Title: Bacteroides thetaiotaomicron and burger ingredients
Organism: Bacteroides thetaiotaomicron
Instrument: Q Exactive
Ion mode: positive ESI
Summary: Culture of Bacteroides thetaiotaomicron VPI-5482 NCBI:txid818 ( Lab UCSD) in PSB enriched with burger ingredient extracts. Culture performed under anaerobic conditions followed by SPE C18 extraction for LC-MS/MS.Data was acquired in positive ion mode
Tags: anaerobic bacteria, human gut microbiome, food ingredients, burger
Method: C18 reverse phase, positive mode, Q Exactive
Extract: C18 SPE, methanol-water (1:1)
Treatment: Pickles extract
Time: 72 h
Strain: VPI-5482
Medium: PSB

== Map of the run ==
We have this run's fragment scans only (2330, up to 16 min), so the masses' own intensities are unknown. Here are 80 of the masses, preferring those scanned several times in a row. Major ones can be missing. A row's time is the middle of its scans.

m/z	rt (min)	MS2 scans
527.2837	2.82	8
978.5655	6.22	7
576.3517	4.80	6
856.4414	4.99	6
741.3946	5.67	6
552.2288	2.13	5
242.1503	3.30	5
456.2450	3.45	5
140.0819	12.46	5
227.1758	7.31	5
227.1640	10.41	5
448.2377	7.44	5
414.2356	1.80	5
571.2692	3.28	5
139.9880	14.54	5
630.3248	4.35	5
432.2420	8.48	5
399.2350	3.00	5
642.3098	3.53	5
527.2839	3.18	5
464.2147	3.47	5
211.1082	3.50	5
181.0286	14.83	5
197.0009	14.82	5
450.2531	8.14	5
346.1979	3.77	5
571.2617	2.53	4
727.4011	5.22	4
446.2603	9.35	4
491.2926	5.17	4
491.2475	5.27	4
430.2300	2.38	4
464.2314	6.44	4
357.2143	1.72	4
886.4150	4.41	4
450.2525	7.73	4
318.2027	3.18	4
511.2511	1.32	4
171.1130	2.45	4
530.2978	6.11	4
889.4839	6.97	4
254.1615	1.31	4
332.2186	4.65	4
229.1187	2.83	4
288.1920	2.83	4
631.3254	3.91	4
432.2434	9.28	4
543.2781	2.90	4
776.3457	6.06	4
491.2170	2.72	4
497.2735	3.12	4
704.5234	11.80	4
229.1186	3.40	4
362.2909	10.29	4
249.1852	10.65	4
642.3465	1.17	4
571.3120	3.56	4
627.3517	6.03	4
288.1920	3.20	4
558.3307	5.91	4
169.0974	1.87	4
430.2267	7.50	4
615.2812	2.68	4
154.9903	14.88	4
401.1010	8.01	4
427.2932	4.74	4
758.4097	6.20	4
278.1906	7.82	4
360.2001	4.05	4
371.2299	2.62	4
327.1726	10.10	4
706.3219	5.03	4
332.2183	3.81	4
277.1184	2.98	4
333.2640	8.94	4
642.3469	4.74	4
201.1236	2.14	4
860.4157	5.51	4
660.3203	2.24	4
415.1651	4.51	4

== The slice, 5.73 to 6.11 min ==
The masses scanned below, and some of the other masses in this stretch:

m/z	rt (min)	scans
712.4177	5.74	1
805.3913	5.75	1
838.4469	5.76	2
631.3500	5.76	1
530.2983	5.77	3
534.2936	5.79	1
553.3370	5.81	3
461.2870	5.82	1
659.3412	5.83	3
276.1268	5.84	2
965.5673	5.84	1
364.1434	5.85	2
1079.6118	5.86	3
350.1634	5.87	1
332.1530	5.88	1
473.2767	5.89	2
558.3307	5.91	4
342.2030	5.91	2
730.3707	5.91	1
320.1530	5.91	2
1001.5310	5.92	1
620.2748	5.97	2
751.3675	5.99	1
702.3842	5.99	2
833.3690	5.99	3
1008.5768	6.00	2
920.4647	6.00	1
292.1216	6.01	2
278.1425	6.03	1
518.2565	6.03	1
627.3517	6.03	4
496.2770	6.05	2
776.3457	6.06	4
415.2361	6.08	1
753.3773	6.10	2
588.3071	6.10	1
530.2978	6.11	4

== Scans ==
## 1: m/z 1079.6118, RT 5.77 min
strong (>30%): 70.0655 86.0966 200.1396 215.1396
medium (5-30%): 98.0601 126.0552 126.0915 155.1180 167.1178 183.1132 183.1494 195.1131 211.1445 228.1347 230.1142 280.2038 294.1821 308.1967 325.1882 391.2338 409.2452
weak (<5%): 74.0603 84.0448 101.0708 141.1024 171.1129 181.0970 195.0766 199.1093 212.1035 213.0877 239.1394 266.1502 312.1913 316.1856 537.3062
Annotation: Assigned ions: 215.1396 C10H19N2O3+, 200.1396 C9H18N3O2+, 86.0966 C5H12N+, 70.0655 C4H8N+. [M+H]+ of C49H82N12O15; a weak lead is CCC(C)C(NC(=O)C(N)CC(N)=O)C(=O)N1CCCC1C(=O)N1CCCC1C(=O)NC(CC(C)C)C(=O)NC(C(=O)NC(CCC(N)=O)C(=O)NC(C(=O)N1CCCC1C(=O)NC(C(=O)O)C(C)C)C(C)O)C(C)O or something close to it.
Chance of each structure for C49H82N12O15 [M+H]+: CCC(C)C(NC(=O)C(N)CC(N)=O)C(=O)N1CCCC1C(=O)N1CCCC1C(=O)NC(CC(C)C)C(=O)NC(C(=O)NC(CCC(N)=O)C(=O)NC(C(=O)N1CCCC1C(=O)NC(C(=O)O)C(C)C)C(C)O)C(C)O 0.25; other 0.75

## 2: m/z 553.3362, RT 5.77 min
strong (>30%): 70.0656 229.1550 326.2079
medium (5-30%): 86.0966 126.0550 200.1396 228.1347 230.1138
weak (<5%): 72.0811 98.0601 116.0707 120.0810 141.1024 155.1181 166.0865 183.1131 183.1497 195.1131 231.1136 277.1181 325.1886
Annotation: [M+H]+ of C26H44N6O7; a weak lead is CCC(C)C(NC(=O)C(N)CC(N)=O)C(=O)N1CCCC1C(=O)N1CCCC1C(=O)NC(CC(C)C)C(=O)O or something close to it. Class: Polypeptides. A better scan would help confirm this.

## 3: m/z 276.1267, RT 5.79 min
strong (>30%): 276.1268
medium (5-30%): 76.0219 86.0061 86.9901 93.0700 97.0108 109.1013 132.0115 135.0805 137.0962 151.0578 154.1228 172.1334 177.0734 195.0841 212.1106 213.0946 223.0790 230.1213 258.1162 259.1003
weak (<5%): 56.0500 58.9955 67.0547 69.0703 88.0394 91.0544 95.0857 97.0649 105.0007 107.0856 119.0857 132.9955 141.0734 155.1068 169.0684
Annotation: Mass differences fit NH3 to 259.1003, H2O to 258.1162, CH2O2 to 230.1213, CH2O2 + H2O to 212.1106. Assigned product ions: 258.1162 C12H20NO3S+, 230.1213 C11H20NO2S+, 212.1106 C11H18NOS+, 154.1228 C9H16NO+, 132.0115 C4H6NO2S+, 97.0108 C5H5S+. [M+H]+ of C12H21NO4S; best candidate, uncertain: 2-(7-carboxyheptyl)-1,3-thiazolidine-4-carboxylic acid, O=C(O)CCCCCCCC1NC(C(=O)O)CS1. Class: Carboxylic acids and derivatives.
Chance of each structure for C12H21NO4S [M+H]+: 2-(7-carboxyheptyl)-1,3-thiazolidine-4-carboxylic acid, O=C(O)CCCCCCCC1NC(C(=O)O)CS1 0.68; other 0.32

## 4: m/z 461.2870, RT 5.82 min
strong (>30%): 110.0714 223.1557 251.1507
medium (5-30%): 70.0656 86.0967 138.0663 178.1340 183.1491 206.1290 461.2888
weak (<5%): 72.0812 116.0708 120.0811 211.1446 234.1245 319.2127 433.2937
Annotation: Fragments with one fitting formula: 138.0663 C6H8N3O+, 110.0714 C5H8N3+, 86.0967 C5H12N+, 70.0656 C4H8N+. Tentative formulas, best first: C23H37N6O4+, score 0.20.

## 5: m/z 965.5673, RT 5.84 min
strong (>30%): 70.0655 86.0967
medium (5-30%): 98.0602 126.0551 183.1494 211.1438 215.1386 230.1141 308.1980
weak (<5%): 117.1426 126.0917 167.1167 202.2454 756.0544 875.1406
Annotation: Fragment formulas: 211.1438 C11H19N2O2+, 183.1494 C10H19N2O+, 86.0967 C5H12N+, 70.0655 C4H8N+. Tentative composition C45H77N10O13+.
Chance of each structure for C45H76N10O13 [M+H]+: CCC(C)C(N)C(=O)N1CCCC1C(=O)N1CCCC1C(=O)NC(CC(C)C)C(=O)NC(C(=O)NC(CCC(N)=O)C(=O)NC(C(=O)N1CCCC1C(=O)NC(C(=O)O)C(C)C)C(C)O)C(C)O 0.12; other 0.88

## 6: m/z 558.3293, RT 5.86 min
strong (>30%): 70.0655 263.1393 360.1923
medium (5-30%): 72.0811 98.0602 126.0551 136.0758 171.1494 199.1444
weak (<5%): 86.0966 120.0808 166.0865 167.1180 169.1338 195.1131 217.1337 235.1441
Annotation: Fragment formulas: 360.1923 C19H26N3O4+, 263.1393 C14H19N2O3+, 70.0655 C4H8N+. Likely CC(C)C(N)C(=O)NC(C(=O)N1CCCC1C(=O)N1CCCC1C(=O)NC(Cc1ccccc1)C(=O)O)C(C)C or a close isomer (C29H43N5O6, [M+H]+). Class: Polypeptides.

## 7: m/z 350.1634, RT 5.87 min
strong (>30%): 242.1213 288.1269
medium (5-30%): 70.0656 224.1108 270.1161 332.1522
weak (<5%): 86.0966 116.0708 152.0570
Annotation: Mass differences fit H2O to 332.1522. Assigned product ions: 332.1522 C15H26NO5S+, 288.1269 C13H22NO4S+, 270.1161 C13H20NO3S+, 242.1213 C12H20NO2S+, 224.1108 C12H18NOS+, 70.0656 C4H8N+. Likely formula C15H27NO6S ([M+H]+, ion C15H28NO6S+).

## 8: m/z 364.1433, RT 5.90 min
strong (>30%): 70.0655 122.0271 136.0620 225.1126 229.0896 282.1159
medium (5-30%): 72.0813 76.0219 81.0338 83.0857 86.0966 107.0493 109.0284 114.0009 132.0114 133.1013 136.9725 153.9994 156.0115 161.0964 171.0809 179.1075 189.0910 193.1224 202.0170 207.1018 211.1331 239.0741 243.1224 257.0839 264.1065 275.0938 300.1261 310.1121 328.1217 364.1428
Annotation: Mass differences fit 2 H2O to 328.1217, 3 H2O to 310.1121. Fragment formulas: 282.1159 C14H20NO3S+, 229.0896 C11H17O3S+, 225.1126 C12H17O4+, 122.0271 C3H8NO2S+. Tentative composition C15H26NO7S+.

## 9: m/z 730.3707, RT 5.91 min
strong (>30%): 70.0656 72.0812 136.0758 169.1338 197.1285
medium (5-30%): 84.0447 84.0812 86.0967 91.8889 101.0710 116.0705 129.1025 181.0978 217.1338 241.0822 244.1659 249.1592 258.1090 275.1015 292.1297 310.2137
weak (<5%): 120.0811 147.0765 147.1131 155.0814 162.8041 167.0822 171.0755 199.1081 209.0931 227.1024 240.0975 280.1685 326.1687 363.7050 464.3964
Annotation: Fragments with one fitting formula: 169.1338 C9H17N2O+, 136.0758 C8H10NO+, 86.0967 C5H12N+, 72.0812 C4H10N+, 70.0656 C4H8N+. Tentative formulas, best first: C41H52N3O9+, score 0.10.

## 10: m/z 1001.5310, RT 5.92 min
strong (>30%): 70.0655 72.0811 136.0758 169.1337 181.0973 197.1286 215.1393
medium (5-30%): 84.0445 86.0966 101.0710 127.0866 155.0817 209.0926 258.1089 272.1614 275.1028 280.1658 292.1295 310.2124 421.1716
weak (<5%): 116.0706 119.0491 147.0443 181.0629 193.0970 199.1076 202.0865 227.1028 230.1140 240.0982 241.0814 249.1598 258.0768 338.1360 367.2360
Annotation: Fragments: 169.1337 C9H17N2O+, 136.0758 C8H10NO+, 70.0655 C4H8N+. Likely CC(C)CC(NC(=O)C(NC(=O)C1CCCN1C(=O)C(CCC(=O)O)NC(=O)C(CCC(N)=O)NC(=O)C(N)Cc1ccc(O)cc1)C(C)C)C(=O)NCC(=O)N1CCCC1C(=O)NC(C(=O)O)C(C)C or a close isomer (C47H72N10O14, [M+H]+).

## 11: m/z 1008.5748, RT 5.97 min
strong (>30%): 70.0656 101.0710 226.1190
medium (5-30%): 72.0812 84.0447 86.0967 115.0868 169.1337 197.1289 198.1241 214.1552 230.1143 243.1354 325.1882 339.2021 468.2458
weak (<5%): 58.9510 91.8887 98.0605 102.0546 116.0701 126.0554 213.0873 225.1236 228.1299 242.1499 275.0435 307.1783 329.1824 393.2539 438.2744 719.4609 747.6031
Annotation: Peaks explained: 226.1190 C10H16N3O3+, 70.0656 C4H8N+. Likely formula C46H77N11O14 ([M+H]+, ion C46H78N11O14+).
Chance of each structure for C46H77N11O14 [M+H]+: CCC(C)C(NC(=O)C(CCC(=O)O)NC(=O)C(CC(C)C)NC(=O)C(CCC(N)=O)NC(=O)C1CCCN1C(=O)C(N)C(C)C)C(=O)NC(C(=O)N1CCCC1C(=O)NC(CC(N)=O)C(=O)O)C(C)C 0.27; other 0.73

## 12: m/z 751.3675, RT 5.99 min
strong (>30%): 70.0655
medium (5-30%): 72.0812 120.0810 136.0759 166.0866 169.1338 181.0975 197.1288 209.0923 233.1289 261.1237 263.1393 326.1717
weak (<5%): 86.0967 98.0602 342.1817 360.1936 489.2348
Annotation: Peaks explained: 263.1393 C14H19N2O3+, 233.1289 C13H17N2O2+, 169.1338 C9H17N2O+, 136.0759 C8H10NO+, 72.0812 C4H10N+, 70.0655 C4H8N+. [M+H]+ of C38H50N6O10; a weak lead is CC(C)C(NC(=O)C1CCCN1C(=O)C(N)Cc1ccc(O)cc1)C(=O)NC(CCC(=O)O)C(=O)N1CCCC1C(=O)NC(Cc1ccccc1)C(=O)O or something close to it. Class: Carboxylic acids and derivatives.

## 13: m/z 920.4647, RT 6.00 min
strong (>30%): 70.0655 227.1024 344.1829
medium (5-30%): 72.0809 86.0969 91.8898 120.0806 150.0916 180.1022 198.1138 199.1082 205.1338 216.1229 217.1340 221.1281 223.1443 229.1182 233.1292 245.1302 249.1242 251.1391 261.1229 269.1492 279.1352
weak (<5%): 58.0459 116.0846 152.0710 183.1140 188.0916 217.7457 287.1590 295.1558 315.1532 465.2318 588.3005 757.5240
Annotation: Fragments with one fitting formula: 150.0916 C9H12NO+, 120.0806 C8H10N+, 86.0969 C5H12N+, 72.0809 C4H10N+, 70.0655 C4H8N+.

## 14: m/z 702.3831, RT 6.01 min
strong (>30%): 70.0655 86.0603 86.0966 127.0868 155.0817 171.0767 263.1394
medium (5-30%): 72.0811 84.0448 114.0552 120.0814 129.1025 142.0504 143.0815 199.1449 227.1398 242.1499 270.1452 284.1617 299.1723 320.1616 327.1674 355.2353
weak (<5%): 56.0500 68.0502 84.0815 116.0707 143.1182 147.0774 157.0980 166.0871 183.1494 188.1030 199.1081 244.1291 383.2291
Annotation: Tentative composition C34H52N7O9+.

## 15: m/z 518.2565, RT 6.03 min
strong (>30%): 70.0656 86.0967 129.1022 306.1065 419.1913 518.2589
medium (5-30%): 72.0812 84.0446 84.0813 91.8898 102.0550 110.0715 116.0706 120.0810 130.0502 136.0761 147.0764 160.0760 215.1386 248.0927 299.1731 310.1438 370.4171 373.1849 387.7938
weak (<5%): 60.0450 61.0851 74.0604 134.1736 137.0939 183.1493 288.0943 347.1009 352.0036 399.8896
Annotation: Tentative composition C23H37N5NaO7+. This ion alone may not settle the call.

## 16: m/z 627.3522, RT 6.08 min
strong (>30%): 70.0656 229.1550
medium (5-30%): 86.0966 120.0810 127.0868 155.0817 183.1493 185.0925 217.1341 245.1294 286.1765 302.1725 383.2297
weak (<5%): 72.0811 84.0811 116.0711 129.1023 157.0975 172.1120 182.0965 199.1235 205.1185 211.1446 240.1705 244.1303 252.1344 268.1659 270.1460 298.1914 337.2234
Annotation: Fragments: 229.1550 C11H21N2O3+, 70.0656 C4H8N+. Likely Isoleucine, L-prolyl-phenylalanyl-prolylglycyl-prolyl-, CCC(C)C(NC(=O)C1CCCN1C(=O)CNC(=O)C1CCCN1C(=O)C(Cc1ccccc1)NC(=O)C1CCCN1)C(=O)O or a close isomer (C32H46N6O7, [M+H]+). Class: Polypeptides.

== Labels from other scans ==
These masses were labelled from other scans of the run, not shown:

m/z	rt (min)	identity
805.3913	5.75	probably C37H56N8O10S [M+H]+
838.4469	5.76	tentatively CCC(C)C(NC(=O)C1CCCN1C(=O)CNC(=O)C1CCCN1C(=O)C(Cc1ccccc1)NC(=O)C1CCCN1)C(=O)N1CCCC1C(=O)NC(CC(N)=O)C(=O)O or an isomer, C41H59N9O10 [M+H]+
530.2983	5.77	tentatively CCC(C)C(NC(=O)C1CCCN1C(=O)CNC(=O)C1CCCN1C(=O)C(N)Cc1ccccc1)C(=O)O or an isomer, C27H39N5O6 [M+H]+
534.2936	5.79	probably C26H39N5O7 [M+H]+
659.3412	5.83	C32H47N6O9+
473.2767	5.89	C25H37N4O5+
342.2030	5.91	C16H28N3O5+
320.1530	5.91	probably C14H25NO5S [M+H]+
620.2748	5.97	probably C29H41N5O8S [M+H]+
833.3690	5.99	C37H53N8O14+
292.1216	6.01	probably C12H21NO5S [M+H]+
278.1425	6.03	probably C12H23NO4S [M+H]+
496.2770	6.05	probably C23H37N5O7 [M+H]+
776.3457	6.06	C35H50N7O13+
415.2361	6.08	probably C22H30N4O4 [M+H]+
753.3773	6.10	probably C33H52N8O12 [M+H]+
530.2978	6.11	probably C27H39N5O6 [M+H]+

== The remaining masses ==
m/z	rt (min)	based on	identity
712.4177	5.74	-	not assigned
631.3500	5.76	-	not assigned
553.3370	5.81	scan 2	tentatively CCC(C)C(NC(=O)C(N)CC(N)=O)C(=O)N1CCCC1C(=O)N1CCCC1C(=O)NC(CC(C)C)C(=O)O or an isomer, C26H44N6O7 [M+H]+
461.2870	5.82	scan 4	not assigned
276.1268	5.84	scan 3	tentatively 2-(7-carboxyheptyl)-1,3-thiazolidine-4-carboxylic acid, C12H21NO4S [M+H]+
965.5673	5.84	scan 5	tentatively C45H77N10O13+
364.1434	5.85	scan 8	tentatively C15H26NO7S+
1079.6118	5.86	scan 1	tentatively CCC(C)C(NC(=O)C(N)CC(N)=O)C(=O)N1CCCC1C(=O)N1CCCC1C(=O)NC(CC(C)C)C(=O)NC(C(=O)NC(CCC(N)=O)C(=O)NC(C(=O)N1CCCC1C(=O)NC(C(=O)O)C(C)C)C(C)O)C(C)O or an isomer, C49H82N12O15 [M+H]+
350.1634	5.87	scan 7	probably C15H27NO6S [M+H]+
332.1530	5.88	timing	probably [M+H-H2O]+ of the molecule that gives 350.1634 (C15H27NO6S)
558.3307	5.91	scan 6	likely CC(C)C(N)C(=O)NC(C(=O)N1CCCC1C(=O)N1CCCC1C(=O)NC(Cc1ccccc1)C(=O)O)C(C)C or an isomer, C29H43N5O6 [M+H]+
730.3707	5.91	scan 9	not assigned
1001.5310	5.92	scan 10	likely CC(C)CC(NC(=O)C(NC(=O)C1CCCN1C(=O)C(CCC(=O)O)NC(=O)C(CCC(N)=O)NC(=O)C(N)Cc1ccc(O)cc1)C(C)C)C(=O)NCC(=O)N1CCCC1C(=O)NC(C(=O)O)C(C)C or an isomer, C47H72N10O14 [M+H]+
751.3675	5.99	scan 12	tentatively CC(C)C(NC(=O)C1CCCN1C(=O)C(N)Cc1ccc(O)cc1)C(=O)NC(CCC(=O)O)C(=O)N1CCCC1C(=O)NC(Cc1ccccc1)C(=O)O or an isomer, C38H50N6O10 [M+H]+
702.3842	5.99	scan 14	tentatively C34H52N7O9+
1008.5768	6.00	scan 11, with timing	probably [2M+NH4]+ of the molecule that gives 496.2770 (C23H37N5O7)
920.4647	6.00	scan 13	not assigned
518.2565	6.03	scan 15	tentatively C23H37N5NaO7+
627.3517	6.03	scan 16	likely Isoleucine, L-prolyl-phenylalanyl-prolylglycyl-prolyl- or an isomer, C32H46N6O7 [M+H]+
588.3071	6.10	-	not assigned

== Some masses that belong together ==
- At 5.87 min, 2 masses probably come from one molecule, C15H27NO6S: 350.1634 [M+H]+ and 332.1530 [M+H-H2O]+.
- At 6.05 min, 2 masses probably come from one molecule, C23H37N5O7: 496.2770 [M+H]+ and 1008.5768 [2M+NH4]+.